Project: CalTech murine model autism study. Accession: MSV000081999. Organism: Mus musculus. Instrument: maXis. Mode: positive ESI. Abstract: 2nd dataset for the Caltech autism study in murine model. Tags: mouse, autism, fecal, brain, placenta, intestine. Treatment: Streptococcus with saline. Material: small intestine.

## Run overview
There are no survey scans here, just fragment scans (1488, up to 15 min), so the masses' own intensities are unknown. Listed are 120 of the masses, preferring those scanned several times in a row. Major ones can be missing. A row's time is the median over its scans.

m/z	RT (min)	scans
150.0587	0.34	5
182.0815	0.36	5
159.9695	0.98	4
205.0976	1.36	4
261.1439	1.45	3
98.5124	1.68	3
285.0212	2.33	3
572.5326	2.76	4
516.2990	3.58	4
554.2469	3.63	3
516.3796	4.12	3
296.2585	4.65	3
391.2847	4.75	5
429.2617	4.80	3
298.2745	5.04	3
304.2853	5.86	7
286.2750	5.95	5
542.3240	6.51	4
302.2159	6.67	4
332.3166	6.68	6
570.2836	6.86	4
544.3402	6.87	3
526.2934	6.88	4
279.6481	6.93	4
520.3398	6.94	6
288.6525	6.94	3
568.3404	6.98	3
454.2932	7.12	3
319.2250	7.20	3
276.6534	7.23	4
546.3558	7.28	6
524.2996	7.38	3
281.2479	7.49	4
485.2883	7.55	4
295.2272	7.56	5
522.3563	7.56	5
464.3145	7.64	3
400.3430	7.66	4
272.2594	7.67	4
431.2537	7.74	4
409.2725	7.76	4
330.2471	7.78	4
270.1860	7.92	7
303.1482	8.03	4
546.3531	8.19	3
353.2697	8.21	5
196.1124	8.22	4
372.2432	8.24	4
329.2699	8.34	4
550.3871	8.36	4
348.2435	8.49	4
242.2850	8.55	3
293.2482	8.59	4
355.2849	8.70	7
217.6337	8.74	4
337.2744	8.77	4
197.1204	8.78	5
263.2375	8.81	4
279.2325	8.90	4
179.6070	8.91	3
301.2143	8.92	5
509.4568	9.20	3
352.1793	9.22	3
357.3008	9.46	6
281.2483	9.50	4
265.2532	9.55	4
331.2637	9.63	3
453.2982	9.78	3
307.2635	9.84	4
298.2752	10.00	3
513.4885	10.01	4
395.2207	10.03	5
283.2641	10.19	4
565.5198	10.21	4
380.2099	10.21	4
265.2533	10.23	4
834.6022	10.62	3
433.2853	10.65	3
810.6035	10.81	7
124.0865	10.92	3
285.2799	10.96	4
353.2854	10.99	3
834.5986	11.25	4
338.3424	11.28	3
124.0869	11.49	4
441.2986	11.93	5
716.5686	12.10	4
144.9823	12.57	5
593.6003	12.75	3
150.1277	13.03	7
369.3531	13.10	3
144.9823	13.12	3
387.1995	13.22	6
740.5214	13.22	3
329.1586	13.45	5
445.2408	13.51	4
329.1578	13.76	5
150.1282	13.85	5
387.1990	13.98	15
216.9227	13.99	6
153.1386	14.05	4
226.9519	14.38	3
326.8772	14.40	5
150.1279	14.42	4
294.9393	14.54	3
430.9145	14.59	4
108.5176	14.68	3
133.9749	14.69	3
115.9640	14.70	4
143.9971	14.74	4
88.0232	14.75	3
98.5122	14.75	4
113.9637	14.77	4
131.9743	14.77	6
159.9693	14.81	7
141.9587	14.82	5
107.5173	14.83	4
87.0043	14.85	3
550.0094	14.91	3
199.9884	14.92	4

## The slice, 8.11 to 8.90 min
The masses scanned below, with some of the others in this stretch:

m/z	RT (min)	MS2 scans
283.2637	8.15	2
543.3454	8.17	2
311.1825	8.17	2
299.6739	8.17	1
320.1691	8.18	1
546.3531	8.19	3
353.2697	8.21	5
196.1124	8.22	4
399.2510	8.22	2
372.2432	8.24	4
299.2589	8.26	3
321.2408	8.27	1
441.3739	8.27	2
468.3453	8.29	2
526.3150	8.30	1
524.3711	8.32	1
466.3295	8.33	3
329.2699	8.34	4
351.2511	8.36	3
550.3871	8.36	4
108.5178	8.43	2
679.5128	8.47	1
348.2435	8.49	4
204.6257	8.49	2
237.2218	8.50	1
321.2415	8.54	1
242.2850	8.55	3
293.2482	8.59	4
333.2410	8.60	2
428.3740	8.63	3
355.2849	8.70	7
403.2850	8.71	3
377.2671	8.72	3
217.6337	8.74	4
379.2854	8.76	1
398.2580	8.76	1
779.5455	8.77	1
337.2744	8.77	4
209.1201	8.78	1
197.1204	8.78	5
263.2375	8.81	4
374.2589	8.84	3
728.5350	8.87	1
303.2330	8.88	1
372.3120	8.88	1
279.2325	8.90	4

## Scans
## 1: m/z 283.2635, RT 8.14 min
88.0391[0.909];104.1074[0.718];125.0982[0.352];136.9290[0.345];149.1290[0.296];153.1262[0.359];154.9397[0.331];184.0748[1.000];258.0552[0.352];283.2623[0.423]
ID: No confident match or formula.

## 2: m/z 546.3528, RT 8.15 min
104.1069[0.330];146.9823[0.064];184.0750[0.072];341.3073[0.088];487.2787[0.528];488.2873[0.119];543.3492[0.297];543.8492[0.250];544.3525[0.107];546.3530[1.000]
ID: Probably LPC 18:0, C26H54NO7P, as [M+Na]+. (p = 0.85).
Peak assignments: 546.3530 C26H54NNaO7P+ precursor | 487.2787 C23H45NaO7P+ (C3H9N lost) | 341.3073 C24H39N+• | 184.0750 C12H10NO+ | 146.9823 C2H5NaO4P+ | 104.1069 C5H14NO+

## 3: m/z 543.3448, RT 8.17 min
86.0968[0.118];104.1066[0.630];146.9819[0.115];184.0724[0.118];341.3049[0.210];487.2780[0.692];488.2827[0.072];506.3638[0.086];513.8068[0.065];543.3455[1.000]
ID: Low-mass fragments fit 104.1066 C5H14NO+, 86.0968 C5H12N+. Commonly read as 104.1066 (choline), though other structures fit.

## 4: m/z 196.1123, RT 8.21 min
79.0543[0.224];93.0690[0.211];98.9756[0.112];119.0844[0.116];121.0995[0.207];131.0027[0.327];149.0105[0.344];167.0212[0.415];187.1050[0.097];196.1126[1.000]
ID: Tentative composition C14H14N+. Possibly formed in the source.

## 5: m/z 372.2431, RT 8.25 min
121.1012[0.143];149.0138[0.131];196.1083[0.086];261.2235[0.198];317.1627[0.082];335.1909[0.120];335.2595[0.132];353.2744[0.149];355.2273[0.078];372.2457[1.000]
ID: Low-mass fragments fit 121.1012 C9H13+.

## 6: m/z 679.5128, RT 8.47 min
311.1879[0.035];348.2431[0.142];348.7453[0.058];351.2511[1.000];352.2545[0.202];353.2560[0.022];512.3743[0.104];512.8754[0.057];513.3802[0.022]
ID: Tentative composition C38H72NaO8+. Another ion of the same compound would help confirm this. (p = 0.83).
Peak assignments: 351.2511 C19H36NaO4+

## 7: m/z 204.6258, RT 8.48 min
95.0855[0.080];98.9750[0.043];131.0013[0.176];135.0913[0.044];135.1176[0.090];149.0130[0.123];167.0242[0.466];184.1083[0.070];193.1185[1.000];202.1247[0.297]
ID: No confident match or formula.

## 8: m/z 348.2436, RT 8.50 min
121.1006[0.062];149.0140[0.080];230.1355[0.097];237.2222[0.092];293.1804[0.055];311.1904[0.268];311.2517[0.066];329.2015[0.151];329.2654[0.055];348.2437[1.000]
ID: Low-mass fragments fit 121.1006 C9H13+.

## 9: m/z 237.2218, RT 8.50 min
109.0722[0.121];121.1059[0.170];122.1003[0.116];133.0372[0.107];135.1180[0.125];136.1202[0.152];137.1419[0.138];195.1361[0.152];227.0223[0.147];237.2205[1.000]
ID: The ion is C16H29O+. This scan alone may not settle the call. Some main peaks are unassigned, so the spectrum may be mixed.

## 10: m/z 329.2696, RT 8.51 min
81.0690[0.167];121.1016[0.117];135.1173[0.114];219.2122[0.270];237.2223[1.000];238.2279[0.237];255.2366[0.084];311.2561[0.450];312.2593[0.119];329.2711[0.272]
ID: Tentatively the lipid MG 16:1 (C19H36O4, [M+H]+). This scan alone may not settle the call. (p = 0.55).
Peak assignments: 329.2711 C19H37O4+ precursor | 237.2223 C16H29O+ (C3H8O3 lost) | 135.1173 C10H15+ | 121.1016 C9H13+ | 81.0690 C6H9+

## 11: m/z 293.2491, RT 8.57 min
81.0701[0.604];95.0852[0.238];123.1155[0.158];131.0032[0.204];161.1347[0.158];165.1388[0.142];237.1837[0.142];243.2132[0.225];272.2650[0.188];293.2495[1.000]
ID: Tentative composition C19H33O2+.

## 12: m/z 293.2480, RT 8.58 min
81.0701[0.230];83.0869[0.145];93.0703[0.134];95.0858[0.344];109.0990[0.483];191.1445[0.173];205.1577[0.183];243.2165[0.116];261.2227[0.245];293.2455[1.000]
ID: Neutral losses: CH4O to 261.2227. Low-mass fragments fit 95.0858 C7H11+, 93.0703 C7H9+, 81.0701 C6H9+.

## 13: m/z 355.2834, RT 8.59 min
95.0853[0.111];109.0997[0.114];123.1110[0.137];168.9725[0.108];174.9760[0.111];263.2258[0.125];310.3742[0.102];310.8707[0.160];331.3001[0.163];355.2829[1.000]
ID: Tentative composition C21H39O4+. This scan alone may not settle the call.

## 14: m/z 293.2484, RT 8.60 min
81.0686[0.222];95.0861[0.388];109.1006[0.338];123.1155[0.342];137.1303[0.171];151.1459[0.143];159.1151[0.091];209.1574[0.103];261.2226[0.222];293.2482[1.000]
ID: The ion is C19H33O2+.

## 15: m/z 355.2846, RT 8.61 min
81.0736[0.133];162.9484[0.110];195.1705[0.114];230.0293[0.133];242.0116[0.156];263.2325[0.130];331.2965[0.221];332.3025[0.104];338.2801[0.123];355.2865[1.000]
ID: Tentative composition C21H39O4+.

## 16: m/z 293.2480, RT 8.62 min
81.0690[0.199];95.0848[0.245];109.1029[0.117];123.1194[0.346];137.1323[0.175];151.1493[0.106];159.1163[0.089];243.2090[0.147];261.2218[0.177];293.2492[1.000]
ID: The ion is C19H33O2+.

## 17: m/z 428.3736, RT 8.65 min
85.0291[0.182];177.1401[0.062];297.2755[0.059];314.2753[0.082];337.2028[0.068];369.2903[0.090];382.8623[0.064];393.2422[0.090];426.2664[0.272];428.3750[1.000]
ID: Tentative composition C25H50NO4+.

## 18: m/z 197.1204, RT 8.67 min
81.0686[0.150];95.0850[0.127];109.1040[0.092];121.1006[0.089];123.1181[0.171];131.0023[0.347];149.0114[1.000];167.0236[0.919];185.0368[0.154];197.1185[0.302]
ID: No confident match or formula.

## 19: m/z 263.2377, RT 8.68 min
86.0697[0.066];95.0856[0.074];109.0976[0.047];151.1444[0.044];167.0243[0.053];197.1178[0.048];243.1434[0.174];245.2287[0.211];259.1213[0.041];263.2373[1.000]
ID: Tentative composition C18H31O+. Possibly formed in the source.

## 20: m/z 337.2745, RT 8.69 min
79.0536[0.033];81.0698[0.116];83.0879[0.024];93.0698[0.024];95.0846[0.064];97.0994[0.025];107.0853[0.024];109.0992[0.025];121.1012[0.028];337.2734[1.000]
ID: Tentatively the lipid MG 18:2 (C21H38O4, [M+H-H2O]+). (p = 0.56).
Peak assignments: 337.2734 C21H37O3+ precursor | 121.1012 C9H13+ | 107.0853 C8H11+ | 93.0698 C7H9+ | 81.0698 C6H9+ | 79.0536 C6H7+

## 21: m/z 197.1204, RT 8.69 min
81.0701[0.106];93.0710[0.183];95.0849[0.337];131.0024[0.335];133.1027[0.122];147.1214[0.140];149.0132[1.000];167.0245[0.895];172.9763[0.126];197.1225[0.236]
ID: Not annotated.

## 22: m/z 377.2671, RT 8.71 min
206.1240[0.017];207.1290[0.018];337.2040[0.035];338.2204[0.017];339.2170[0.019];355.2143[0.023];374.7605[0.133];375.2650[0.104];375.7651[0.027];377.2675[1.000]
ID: The ion is C21H38NaO4+. Another ion of the same compound would help confirm this.

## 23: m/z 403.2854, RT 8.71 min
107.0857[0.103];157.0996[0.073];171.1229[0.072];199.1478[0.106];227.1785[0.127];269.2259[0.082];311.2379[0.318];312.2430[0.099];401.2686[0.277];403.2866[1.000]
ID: The ion is C25H39O4+.

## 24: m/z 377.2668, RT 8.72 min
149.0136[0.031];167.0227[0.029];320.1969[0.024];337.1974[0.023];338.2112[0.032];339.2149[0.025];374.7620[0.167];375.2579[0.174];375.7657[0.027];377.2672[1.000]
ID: The ion is C21H38NaO4+. Another ion of the same compound would help confirm this.

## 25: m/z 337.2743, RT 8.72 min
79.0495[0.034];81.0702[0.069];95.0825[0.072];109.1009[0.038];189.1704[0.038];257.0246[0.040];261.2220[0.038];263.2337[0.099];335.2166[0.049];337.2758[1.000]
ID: Tentative composition C21H37O3+.

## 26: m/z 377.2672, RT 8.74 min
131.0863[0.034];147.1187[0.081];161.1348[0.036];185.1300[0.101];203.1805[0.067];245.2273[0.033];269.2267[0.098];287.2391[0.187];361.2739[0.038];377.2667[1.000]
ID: The ion is C21H38NaO4+. Another ion of the same compound would help confirm this.

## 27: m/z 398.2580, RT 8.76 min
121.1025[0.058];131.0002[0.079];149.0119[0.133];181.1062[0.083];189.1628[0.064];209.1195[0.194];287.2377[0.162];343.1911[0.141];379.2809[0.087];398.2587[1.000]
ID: No confident match or formula.

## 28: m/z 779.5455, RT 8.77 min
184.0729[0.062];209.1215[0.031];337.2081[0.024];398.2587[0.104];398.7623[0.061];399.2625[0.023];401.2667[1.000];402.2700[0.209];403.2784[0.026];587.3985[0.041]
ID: Tentatively the lipid MG 20:4 (C23H38O4, [2M+Na]+). Another ion of the same compound would help confirm this. (p = 0.65).
Peak assignments: 401.2667 C23H38NaO4+

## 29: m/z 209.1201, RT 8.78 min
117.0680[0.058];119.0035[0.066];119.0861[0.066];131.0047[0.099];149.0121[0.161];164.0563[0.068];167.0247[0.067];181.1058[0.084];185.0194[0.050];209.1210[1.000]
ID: Not annotated.

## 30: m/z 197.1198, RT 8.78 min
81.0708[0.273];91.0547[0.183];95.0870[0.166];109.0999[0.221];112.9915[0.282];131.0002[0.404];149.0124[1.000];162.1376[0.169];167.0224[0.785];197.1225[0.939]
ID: No confident match or formula.

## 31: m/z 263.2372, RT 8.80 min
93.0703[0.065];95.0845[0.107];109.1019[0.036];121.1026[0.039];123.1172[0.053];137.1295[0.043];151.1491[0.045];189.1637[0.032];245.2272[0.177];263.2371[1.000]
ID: The ion is C18H31O+. This scan alone may not settle the call. (p = 0.97).
Peak assignments: 263.2371 C18H31O+ precursor | 245.2272 C18H29+ (H2O lost) | 189.1637 C14H21+ (C4H10O lost) | 151.1491 C11H19+ (C7H12O lost) | 123.1172 C9H15+ (C9H16O lost) | 109.1019 C8H13+ (C10H18O lost) | 93.0703 C7H9+ (C11H22O lost)

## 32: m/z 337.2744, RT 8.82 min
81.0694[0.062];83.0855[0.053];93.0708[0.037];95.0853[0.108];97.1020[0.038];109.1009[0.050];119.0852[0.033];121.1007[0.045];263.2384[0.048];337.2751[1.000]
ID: Tentatively the lipid MG 18:2 (C21H38O4, [M+H-H2O]+). (p = 0.57).
Peak assignments: 337.2751 C21H37O3+ precursor | 121.1007 C9H13+ | 119.0852 C9H11+ | 109.1009 C8H13+ | 97.1020 C7H13+ | 95.0853 C7H11+ | 93.0708 C7H9+ | 83.0855 C6H11+ | 81.0694 C6H9+

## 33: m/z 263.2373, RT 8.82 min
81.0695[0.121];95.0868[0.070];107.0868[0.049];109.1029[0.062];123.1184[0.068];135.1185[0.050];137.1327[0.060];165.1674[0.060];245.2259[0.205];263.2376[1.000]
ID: The ion is C18H31O+. This scan alone may not settle the call.

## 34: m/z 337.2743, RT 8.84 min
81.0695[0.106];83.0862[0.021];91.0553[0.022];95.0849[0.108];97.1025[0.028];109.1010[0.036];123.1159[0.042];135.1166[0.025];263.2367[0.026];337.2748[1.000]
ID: Tentatively the lipid MG 18:2 (C21H38O4, [M+H-H2O]+). (p = 0.57).
Peak assignments: 337.2748 C21H37O3+ precursor | 263.2367 C18H31O+ (C3H6O2 lost) | 135.1166 C10H15+ | 109.1010 C8H13+ | 95.0849 C7H11+ | 91.0553 C7H7+ | 83.0862 C6H11+ | 81.0695 C6H9+

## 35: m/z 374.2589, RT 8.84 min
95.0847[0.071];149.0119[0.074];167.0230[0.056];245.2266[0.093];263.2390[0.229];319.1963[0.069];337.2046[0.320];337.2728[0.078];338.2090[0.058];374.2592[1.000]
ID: Unassigned.

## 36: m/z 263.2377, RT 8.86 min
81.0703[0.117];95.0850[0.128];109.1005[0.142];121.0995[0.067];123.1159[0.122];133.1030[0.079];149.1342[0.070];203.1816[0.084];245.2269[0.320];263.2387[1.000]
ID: Neutral losses: H2O to 245.2269. Low-mass fragments fit 95.0850 C7H11+, 81.0703 C6H9+.

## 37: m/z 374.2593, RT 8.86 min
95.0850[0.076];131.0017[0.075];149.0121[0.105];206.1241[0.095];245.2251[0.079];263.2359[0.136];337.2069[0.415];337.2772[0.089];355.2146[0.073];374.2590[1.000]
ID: Low-mass fragments fit 95.0850 C7H11+.

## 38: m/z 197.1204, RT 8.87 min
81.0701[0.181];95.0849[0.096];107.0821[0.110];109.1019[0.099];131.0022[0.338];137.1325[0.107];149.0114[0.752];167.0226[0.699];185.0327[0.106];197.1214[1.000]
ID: Unassigned.

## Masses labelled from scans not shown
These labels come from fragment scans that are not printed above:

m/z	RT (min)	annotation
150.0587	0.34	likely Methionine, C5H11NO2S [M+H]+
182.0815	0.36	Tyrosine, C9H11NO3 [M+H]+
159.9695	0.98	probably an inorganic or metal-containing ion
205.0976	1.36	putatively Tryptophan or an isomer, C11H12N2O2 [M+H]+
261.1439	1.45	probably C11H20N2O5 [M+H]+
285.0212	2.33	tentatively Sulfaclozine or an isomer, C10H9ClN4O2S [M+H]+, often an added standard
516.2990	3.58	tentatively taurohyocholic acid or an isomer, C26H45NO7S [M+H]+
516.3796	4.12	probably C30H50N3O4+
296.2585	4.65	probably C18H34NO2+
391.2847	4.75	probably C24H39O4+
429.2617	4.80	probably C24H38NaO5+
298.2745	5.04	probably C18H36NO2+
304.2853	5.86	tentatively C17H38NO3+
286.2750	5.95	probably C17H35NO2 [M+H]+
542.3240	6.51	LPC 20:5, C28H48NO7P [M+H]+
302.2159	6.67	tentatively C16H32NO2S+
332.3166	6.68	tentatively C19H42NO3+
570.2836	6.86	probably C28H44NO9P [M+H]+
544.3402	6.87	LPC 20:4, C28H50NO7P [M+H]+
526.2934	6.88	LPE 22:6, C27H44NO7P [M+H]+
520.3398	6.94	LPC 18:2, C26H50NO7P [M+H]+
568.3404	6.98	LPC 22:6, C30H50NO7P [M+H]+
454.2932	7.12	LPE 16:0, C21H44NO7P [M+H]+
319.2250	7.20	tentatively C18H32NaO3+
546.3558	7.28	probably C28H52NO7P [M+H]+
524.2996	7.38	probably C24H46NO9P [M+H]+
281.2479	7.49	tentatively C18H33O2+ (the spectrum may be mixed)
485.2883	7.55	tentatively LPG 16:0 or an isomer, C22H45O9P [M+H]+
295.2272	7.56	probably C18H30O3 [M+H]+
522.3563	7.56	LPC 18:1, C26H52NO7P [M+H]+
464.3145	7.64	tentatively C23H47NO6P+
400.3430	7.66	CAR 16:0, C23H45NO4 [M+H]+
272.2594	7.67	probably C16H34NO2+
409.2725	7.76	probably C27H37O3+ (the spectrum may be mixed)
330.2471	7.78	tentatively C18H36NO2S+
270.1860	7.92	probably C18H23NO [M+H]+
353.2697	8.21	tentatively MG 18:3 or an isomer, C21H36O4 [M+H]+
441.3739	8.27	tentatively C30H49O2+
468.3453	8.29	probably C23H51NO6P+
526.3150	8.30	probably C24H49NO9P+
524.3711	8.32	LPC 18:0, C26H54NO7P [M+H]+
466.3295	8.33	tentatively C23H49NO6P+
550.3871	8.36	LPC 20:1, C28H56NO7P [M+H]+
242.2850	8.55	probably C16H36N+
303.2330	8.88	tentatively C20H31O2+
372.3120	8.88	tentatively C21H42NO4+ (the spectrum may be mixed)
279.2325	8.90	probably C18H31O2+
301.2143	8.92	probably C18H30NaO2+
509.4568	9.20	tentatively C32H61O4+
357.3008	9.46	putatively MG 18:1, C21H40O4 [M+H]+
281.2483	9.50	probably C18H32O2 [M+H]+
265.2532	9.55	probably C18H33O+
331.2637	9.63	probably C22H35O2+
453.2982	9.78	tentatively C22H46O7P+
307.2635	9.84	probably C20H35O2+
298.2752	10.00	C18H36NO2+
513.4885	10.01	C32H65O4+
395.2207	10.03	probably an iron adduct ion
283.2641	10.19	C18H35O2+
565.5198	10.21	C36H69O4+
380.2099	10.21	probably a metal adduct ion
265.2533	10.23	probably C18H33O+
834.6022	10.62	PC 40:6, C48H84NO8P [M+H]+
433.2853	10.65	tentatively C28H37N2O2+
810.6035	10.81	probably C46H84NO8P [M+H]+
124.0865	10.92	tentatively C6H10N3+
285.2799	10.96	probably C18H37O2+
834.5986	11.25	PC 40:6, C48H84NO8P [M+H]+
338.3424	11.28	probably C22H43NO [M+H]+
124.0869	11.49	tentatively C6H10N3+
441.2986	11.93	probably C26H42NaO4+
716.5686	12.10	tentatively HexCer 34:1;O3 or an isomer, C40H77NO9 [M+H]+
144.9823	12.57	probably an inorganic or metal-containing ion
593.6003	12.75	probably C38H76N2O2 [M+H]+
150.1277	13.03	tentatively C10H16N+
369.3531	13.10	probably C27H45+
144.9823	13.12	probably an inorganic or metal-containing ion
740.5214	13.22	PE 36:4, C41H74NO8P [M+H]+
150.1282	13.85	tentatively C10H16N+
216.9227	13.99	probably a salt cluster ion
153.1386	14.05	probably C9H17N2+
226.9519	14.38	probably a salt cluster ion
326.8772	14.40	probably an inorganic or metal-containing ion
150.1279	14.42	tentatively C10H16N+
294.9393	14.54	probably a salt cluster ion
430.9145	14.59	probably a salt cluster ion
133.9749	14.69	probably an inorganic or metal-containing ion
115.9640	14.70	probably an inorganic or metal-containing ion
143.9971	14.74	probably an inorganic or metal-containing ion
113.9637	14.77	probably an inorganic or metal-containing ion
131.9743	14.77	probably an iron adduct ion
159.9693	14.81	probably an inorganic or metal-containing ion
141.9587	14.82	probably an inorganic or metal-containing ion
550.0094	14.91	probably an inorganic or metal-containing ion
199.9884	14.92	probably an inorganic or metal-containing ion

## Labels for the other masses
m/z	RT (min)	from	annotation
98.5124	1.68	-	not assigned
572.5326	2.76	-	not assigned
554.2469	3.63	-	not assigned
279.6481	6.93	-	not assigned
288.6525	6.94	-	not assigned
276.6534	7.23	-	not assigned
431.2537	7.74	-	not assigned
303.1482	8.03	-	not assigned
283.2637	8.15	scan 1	not assigned
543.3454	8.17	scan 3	not assigned
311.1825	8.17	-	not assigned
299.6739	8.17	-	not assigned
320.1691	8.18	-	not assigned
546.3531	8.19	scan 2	likely LPC 18:0, C26H54NO7P [M+Na]+
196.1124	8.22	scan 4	tentatively C14H14N+
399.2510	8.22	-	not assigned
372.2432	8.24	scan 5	not assigned
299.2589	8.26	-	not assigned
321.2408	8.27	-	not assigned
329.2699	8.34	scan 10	tentatively MG 16:1, C19H36O4 [M+H]+
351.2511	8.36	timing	probably [M+Na]+ of the molecule that gives 329.2699 (tentatively MG 16:1)
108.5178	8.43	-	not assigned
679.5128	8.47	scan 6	tentatively C38H72NaO8+
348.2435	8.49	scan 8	not assigned
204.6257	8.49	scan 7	not assigned
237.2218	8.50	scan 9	probably C16H29O+ (the spectrum may be mixed)
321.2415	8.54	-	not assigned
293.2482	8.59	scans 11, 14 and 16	tentatively C19H33O2+
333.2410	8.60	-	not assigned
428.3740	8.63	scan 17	tentatively C25H50NO4+
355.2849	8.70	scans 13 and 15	tentatively C21H39O4+
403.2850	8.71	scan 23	probably C25H39O4+
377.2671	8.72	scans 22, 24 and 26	probably C21H38NaO4+
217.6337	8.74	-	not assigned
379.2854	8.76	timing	probably [M+H]+ of the molecule that gives 779.5455 (tentatively MG 20:4)
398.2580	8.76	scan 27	not assigned
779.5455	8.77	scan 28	tentatively MG 20:4, C23H38O4 [2M+Na]+
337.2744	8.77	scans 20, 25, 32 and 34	tentatively MG 18:2, C21H38O4 [M+H-H2O]+
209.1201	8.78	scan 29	not assigned
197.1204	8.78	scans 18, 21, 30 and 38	not assigned
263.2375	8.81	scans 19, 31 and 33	tentatively C18H31O+
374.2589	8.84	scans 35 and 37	not assigned
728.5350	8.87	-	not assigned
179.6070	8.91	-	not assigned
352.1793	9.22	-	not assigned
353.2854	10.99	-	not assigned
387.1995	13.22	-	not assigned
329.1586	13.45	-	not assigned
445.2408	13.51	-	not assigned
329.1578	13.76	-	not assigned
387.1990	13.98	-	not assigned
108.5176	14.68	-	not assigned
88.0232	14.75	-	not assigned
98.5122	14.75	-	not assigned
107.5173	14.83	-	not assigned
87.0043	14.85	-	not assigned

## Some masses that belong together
- At 8.34 min, 2 masses probably come from one molecule, tentatively MG 16:1 (C19H36O4): 329.2699 [M+H]+ and 351.2511 [M+Na]+.
- At 8.77 min, 2 masses probably come from one molecule, tentatively MG 20:4 (C23H38O4): 779.5455 [2M+Na]+ and 379.2854 [M+H]+.